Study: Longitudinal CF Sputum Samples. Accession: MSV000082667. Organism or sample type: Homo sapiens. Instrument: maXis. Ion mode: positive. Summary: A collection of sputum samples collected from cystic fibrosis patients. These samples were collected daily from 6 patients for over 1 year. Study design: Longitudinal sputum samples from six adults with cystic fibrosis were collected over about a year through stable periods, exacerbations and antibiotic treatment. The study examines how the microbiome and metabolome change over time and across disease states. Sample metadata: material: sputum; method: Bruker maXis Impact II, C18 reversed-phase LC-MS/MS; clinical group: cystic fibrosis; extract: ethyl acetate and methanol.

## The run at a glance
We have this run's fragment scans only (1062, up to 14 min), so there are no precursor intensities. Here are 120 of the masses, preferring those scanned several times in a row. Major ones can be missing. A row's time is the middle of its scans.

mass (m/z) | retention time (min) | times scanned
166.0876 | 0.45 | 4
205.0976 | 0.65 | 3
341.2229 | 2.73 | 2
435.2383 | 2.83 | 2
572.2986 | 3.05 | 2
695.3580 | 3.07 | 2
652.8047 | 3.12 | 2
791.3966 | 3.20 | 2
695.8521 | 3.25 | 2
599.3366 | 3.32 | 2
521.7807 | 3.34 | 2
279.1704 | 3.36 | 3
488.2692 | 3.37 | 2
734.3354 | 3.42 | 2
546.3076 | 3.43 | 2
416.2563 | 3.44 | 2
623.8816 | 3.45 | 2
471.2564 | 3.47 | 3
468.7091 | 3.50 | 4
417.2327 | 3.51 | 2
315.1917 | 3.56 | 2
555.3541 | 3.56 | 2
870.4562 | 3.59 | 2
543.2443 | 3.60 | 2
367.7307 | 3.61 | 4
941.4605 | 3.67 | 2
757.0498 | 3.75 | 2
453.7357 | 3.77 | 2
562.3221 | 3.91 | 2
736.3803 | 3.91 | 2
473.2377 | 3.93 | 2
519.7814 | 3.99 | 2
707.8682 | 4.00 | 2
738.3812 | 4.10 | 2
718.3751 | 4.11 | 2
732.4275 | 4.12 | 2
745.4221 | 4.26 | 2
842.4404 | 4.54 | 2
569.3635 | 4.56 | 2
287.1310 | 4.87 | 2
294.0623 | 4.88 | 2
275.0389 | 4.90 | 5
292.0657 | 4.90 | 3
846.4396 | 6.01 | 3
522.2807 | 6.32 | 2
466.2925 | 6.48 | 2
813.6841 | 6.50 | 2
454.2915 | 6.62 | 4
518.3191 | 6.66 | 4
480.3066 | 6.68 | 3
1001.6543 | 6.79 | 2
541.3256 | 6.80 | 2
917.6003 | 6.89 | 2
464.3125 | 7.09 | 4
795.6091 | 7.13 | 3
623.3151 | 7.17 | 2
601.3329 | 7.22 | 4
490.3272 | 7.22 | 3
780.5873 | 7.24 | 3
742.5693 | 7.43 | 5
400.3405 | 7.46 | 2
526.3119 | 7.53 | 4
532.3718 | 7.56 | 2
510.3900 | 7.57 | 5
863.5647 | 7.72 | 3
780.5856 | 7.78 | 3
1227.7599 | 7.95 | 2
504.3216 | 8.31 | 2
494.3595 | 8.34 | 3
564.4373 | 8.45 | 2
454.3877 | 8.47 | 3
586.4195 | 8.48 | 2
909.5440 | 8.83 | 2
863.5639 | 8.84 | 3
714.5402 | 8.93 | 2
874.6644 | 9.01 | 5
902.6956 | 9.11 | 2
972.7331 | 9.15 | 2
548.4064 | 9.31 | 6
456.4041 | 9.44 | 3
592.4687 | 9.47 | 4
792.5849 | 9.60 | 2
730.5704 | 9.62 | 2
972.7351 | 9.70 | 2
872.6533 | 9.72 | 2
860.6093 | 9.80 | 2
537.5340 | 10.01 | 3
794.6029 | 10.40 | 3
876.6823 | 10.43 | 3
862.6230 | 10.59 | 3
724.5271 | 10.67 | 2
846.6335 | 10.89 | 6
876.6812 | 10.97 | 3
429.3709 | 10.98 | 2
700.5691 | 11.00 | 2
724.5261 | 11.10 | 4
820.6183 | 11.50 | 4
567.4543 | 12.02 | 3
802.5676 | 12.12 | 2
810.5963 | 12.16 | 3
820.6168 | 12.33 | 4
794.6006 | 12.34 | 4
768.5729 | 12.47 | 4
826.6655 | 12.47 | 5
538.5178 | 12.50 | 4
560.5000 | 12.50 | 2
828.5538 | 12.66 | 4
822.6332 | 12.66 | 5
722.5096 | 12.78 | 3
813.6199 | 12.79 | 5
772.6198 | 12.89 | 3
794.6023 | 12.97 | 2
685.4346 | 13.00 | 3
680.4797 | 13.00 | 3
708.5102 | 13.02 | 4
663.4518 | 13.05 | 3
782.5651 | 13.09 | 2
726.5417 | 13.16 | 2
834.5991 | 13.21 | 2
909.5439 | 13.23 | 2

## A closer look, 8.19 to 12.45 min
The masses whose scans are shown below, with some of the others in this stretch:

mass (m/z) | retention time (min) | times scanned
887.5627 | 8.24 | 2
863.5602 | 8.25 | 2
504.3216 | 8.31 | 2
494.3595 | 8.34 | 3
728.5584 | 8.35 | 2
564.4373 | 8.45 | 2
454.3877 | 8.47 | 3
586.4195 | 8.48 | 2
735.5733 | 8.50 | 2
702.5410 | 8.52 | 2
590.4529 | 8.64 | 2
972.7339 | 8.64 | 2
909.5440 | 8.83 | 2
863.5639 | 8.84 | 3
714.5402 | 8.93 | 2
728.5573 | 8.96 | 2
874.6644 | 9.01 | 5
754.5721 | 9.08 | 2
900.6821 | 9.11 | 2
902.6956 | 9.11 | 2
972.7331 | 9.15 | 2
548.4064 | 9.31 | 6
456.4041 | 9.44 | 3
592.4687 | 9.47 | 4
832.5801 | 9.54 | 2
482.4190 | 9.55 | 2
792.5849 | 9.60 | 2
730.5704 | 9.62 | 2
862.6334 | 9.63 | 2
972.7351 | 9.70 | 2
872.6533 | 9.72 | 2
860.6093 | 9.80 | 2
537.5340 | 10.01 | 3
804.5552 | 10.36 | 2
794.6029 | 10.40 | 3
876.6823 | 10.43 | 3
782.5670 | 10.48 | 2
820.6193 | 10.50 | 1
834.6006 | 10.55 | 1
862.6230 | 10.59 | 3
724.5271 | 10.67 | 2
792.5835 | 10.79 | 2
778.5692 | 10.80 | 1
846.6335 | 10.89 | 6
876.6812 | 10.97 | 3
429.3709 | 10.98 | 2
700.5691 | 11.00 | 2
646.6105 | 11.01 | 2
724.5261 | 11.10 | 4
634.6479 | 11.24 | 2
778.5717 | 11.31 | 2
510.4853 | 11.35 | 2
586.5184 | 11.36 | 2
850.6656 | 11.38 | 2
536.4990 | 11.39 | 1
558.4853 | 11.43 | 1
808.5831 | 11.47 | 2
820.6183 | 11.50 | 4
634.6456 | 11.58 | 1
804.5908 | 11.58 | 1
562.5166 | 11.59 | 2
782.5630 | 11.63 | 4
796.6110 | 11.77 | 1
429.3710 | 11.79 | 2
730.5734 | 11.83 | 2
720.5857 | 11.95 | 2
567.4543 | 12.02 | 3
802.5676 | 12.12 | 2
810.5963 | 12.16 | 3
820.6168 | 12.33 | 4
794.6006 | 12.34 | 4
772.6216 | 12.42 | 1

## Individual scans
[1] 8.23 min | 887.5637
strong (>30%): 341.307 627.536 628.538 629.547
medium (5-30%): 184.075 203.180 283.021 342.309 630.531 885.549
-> C47H84O13P+; most likely C47H83O13P as [M+H]+. No structure assigned. Class: Glycerophospholipids.
Assigned peaks:
  629.547 C41H73O4+
  627.536 C41H71O4+
  341.307 C21H41O3+
  283.021 C8H12O9P+
  203.180 C15H23+

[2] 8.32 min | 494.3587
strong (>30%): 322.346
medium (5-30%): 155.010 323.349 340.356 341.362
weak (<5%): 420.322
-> Lipid LPE O-20:1 (C25H52NO6P, [M+H]+), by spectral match. The chain is known only by its carbons and double bonds. Compound class: ether lysophosphatidylethanolamine.
Assigned peaks:
  420.322 C22H47NO4P+ loss of C3H6O2
  340.356 C22H46NO+
  322.346 C22H44N+
  155.010 C3H8O5P+

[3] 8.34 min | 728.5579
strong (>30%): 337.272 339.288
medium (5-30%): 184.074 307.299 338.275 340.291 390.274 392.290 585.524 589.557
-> Composition C41H79NO7P+; not identified further. Class: Glycerophospholipids.
Assigned peaks:
  589.557 C39H73O3+
  585.524 C39H69O3+
  392.290 C20H43NO4P+
  390.274 C20H41NO4P+
  339.288 C21H39O3+
  337.272 C21H37O3+
  307.299 C21H39O+

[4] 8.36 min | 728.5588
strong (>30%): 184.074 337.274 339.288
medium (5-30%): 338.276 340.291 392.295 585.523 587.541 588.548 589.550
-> Composition C41H79NO7P+; not identified further. Class: Glycerophospholipids.
Assigned peaks:
  588.548 C35H75NO3P+
  587.541 C39H71O3+
  585.523 C39H69O3+
  339.288 C21H39O3+
  337.274 C21H37O3+

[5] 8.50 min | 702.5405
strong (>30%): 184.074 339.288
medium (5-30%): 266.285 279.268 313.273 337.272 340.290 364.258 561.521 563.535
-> Composition C39H77NO7P+; not identified further. Class: Glycerophospholipids.
Assigned peaks:
  561.521 C37H69O3+
  339.288 C21H39O3+
  337.272 C21H37O3+
  313.273 C19H37O3+
  279.268 C19H35O+
  266.285 C18H36N+

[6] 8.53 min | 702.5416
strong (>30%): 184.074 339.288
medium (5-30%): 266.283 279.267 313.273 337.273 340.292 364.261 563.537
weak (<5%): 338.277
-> Composition C39H77NO7P+; not identified further. Class: Glycerophospholipids.
Assigned peaks:
  563.537 C37H71O3+
  339.288 C21H39O3+
  337.273 C21H37O3+
  313.273 C19H37O3+
  279.267 C19H35O+
  266.283 C18H36N+

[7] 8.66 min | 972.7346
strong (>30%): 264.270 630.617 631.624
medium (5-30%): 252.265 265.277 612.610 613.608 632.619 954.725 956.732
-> C54H102NO13+; most likely C54H101NO13 as [M+H]+. No structure assigned. Class: Sphingolipids.
Assigned peaks:
  954.725 C54H100NO12+ loss of H2O
  630.617 C42H80NO2+
  612.610 C42H78NO+
  264.270 C18H34N+

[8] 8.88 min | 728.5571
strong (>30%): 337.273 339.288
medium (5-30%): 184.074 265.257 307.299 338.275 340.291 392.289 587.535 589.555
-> Composition C41H79NO7P+; not identified further. Class: Glycerophospholipids.
Assigned peaks:
  589.555 C39H73O3+
  339.288 C21H39O3+
  337.273 C21H37O3+
  307.299 C21H39O+

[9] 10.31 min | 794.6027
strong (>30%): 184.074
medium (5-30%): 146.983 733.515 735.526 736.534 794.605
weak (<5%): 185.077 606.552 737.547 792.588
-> Tentatively the lipid PC O-38:5 (C46H84NO7P, [M+H]+). A better scan would help confirm this.
Assigned peaks:
  794.605 C46H85NO7P+ (precursor)
  737.547 C43H78O7P+ loss of C3H7N

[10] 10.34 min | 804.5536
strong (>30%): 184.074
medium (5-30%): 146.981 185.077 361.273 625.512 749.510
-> Probably PC 38:7, C46H78NO8P, as [M+H]+. A better scan would help confirm this.
Assigned peaks:
  749.510 C43H74O8P+ loss of C3H5N
  361.273 C23H37O3+

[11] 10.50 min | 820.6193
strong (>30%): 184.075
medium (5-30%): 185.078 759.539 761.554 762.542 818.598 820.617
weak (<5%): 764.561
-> Probably PC O-40:6, C48H86NO7P, as [M+H]+. A better scan would help confirm this.
Assigned peaks:
  820.617 C48H87NO7P+ (precursor)
  764.561 C44H79NO7P+ loss of C4H8
  762.542 C44H77NO7P+ loss of C4H10

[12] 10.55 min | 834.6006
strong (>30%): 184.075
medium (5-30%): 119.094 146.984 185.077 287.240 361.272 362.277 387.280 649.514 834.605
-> C48H85NO8P+; most likely C48H84NO8P as [M+H]+. No structure assigned. Class: Glycerophospholipids.
Assigned peaks:
  834.605 C48H85NO8P+ (precursor)
  649.514 C36H74O7P+
  361.272 C23H37O3+
  146.984 C4H4O4P+

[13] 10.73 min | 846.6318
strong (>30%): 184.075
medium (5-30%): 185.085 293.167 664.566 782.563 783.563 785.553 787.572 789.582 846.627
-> Probably PC O-42:7, C50H88NO7P, as [M+H]+. A better scan would help confirm this.
Assigned peaks:
  846.627 C50H89NO7P+ (precursor)
  789.582 C47H82O7P+ loss of C3H7N

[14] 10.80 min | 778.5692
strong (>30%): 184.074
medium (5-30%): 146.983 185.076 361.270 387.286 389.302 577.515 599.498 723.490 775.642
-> C45H81NO7P+; most likely C45H80NO7P as [M+H]+. No structure assigned.
Assigned peaks:
  146.983 C4H4O4P+

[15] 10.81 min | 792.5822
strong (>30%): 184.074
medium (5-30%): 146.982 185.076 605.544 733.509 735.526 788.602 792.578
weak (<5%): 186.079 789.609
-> Tentatively the lipid PC O-38:6 (C46H82NO7P, [M+H]+). A better scan would help confirm this.

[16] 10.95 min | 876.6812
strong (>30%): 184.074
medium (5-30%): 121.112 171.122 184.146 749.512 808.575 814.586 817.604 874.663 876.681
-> Probably PC O-44:6, C52H94NO7P, as [M+H]+.

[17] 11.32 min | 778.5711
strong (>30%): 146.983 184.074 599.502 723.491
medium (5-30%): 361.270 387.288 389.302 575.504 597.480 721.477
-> C45H81NO7P+; most likely C45H80NO7P as [M+H]+. No structure assigned. Class: Glycerophospholipids. A better scan would help confirm this.
Assigned peaks:
  599.502 C39H67O4+
  575.504 C37H67O4+
  387.288 C25H39O3+

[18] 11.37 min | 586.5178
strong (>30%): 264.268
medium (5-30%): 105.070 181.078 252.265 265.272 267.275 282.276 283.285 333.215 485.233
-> Probably Cer 38:5;O2, C38H67NO3, as [M+H]+. A better scan would help confirm this.
Assigned peaks:
  264.268 C18H34N+
  105.070 C8H9+

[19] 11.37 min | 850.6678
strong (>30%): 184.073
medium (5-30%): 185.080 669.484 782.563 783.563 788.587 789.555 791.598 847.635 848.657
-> C50H93NO7P+; most likely C50H92NO7P as [M+H]+. No structure assigned. Class: Glycerophospholipids.
Assigned peaks:
  791.598 C47H84O7P+ loss of C3H9N
  669.484 C38H70O7P+

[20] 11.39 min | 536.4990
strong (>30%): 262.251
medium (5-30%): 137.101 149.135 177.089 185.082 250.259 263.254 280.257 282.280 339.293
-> Ion formula probably C34H66NO3+. A better scan would help confirm this.

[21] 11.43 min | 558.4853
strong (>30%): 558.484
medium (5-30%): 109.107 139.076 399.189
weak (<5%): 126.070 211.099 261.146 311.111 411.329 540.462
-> Ion formula probably C34H65NNaO3+. Another ion of the same compound would help confirm this.

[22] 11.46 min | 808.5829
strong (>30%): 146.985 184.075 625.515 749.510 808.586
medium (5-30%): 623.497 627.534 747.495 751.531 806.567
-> C46H83NO8P+; most likely C46H82NO8P as [M+H]+. No structure assigned. Class: Glycerophospholipids. A better scan would help confirm this.
Assigned peaks:
  808.586 C46H83NO8P+ (precursor)
  749.510 C43H74O8P+ loss of C3H9N
  627.534 C41H71O4+
  623.497 C34H72O7P+
  146.985 C4H4O4P+

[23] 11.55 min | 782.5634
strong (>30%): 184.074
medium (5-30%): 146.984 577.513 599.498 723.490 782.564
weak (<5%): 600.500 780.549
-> Ion formula probably C42H82NNaO8P+.
Assigned peaks:
  782.564 C42H82NNaO8P+ (precursor)
  723.490 C39H73NaO8P+ loss of C3H9N
  146.984 C4H4O4P+

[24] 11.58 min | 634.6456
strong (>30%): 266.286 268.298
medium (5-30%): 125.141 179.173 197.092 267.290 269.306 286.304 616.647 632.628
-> Ion formula probably C42H84NO2+.
Assigned peaks:
  268.298 C18H38N+
  266.286 C18H36N+

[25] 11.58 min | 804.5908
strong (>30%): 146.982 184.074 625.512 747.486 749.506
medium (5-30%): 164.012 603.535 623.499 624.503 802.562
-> Ion formula probably C47H83NO7P+.
Assigned peaks:
  603.535 C39H71O4+

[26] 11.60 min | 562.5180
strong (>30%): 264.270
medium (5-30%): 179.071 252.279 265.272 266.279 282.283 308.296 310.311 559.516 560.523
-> Probably Cer 36:3;O2, C36H67NO3, as [M+H]+.
Assigned peaks:
  310.311 C20H40NO+
  308.296 C20H38NO+
  264.270 C18H34N+
  179.071 C10H11O3+

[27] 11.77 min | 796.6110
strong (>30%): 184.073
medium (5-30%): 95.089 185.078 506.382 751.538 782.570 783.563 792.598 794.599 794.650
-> Probably PC O-38:5, C46H84NO7P, as [M+H]+. The selected precursor is its M+2 isotope peak.

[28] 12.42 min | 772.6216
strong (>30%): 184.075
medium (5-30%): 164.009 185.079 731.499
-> Lipid: PC O-36:2 (C44H86NO7P, [M+H]+).

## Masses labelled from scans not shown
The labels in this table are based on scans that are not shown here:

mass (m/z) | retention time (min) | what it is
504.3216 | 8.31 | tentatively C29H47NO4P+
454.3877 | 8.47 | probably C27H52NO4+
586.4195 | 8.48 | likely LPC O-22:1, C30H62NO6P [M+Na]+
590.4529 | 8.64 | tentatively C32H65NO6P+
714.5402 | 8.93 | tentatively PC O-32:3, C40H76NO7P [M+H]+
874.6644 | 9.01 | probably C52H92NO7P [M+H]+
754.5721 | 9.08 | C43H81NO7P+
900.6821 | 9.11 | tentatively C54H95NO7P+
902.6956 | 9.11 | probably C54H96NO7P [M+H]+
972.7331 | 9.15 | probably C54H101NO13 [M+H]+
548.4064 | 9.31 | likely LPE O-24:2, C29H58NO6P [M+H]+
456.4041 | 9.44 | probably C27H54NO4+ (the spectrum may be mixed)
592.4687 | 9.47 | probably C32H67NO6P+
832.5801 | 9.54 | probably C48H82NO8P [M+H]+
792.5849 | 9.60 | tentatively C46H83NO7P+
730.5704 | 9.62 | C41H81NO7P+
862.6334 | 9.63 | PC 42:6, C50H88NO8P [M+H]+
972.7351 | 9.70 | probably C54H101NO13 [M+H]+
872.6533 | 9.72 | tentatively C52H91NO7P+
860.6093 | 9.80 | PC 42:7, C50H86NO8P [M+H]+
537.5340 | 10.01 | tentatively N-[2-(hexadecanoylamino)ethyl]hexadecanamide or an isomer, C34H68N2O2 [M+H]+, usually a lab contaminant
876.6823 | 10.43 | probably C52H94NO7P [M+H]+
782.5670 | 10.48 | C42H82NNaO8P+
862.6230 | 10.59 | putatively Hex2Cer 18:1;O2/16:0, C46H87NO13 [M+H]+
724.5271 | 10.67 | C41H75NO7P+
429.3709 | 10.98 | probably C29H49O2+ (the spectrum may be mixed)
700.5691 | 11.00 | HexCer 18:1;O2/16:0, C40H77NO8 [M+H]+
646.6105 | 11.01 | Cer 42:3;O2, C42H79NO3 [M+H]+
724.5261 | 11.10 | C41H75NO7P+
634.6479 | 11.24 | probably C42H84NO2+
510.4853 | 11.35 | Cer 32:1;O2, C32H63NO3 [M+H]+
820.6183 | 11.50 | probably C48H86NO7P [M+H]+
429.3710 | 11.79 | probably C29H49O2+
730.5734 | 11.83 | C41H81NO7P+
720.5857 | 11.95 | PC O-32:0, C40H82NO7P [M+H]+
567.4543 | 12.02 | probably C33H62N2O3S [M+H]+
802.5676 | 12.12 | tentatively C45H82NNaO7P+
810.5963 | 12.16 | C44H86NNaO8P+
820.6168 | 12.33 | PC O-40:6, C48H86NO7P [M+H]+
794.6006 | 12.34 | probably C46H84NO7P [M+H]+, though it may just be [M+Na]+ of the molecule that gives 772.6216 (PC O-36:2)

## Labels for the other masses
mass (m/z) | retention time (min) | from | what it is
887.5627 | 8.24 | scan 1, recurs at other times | probably C47H83O13P [M+H]+ (perhaps background, or a peak's tail)
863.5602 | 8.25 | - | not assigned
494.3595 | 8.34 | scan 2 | putatively LPE O-20:1, C25H52NO6P [M+H]+
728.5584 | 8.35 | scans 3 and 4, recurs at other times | C41H79NO7P+ (perhaps background, or a peak's tail)
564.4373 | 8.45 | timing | probably [M+H]+ of the molecule that gives 586.4195 (likely LPC O-22:1)
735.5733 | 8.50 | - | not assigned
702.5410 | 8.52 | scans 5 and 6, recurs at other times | C39H77NO7P+ (perhaps background, or a peak's tail)
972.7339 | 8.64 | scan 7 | probably C54H101NO13 [M+H]+
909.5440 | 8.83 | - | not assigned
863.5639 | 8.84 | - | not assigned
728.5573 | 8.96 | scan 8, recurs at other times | C41H79NO7P+ (perhaps background, or a peak's tail)
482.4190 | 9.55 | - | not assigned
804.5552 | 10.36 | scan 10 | likely PC 38:7, C46H78NO8P [M+H]+
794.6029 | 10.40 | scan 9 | tentatively PC O-38:5, C46H84NO7P [M+H]+
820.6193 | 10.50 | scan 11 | likely PC O-40:6, C48H86NO7P [M+H]+
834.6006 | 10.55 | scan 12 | probably C48H84NO8P [M+H]+
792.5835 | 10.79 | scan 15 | tentatively PC O-38:6, C46H82NO7P [M+H]+
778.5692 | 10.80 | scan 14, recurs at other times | probably C45H80NO7P [M+H]+ (perhaps background, or a peak's tail)
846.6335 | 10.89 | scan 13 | likely PC O-42:7, C50H88NO7P [M+H]+
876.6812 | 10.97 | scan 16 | likely PC O-44:6, C52H94NO7P [M+H]+
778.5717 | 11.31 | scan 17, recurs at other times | probably C45H80NO7P [M+H]+ (perhaps background, or a peak's tail)
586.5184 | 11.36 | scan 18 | likely Cer 38:5;O2, C38H67NO3 [M+H]+
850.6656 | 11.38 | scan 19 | probably C50H92NO7P [M+H]+
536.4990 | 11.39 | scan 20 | tentatively C34H66NO3+
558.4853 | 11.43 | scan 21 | tentatively C34H65NNaO3+
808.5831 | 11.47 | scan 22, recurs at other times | probably C46H82NO8P [M+H]+ (perhaps background, or a peak's tail)
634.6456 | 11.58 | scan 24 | tentatively C42H84NO2+
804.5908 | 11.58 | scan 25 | tentatively C47H83NO7P+
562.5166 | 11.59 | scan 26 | likely Cer 36:3;O2, C36H67NO3 [M+H]+
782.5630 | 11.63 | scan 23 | tentatively C42H82NNaO8P+
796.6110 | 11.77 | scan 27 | perhaps an isotope peak of C46H85NO7P+
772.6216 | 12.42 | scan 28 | PC O-36:2, C44H86NO7P [M+H]+

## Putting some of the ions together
- At 8.48 min, 2 masses probably come from one molecule, likely LPC O-22:1 (C30H62NO6P): 586.4195 [M+Na]+ and 564.4373 [M+H]+.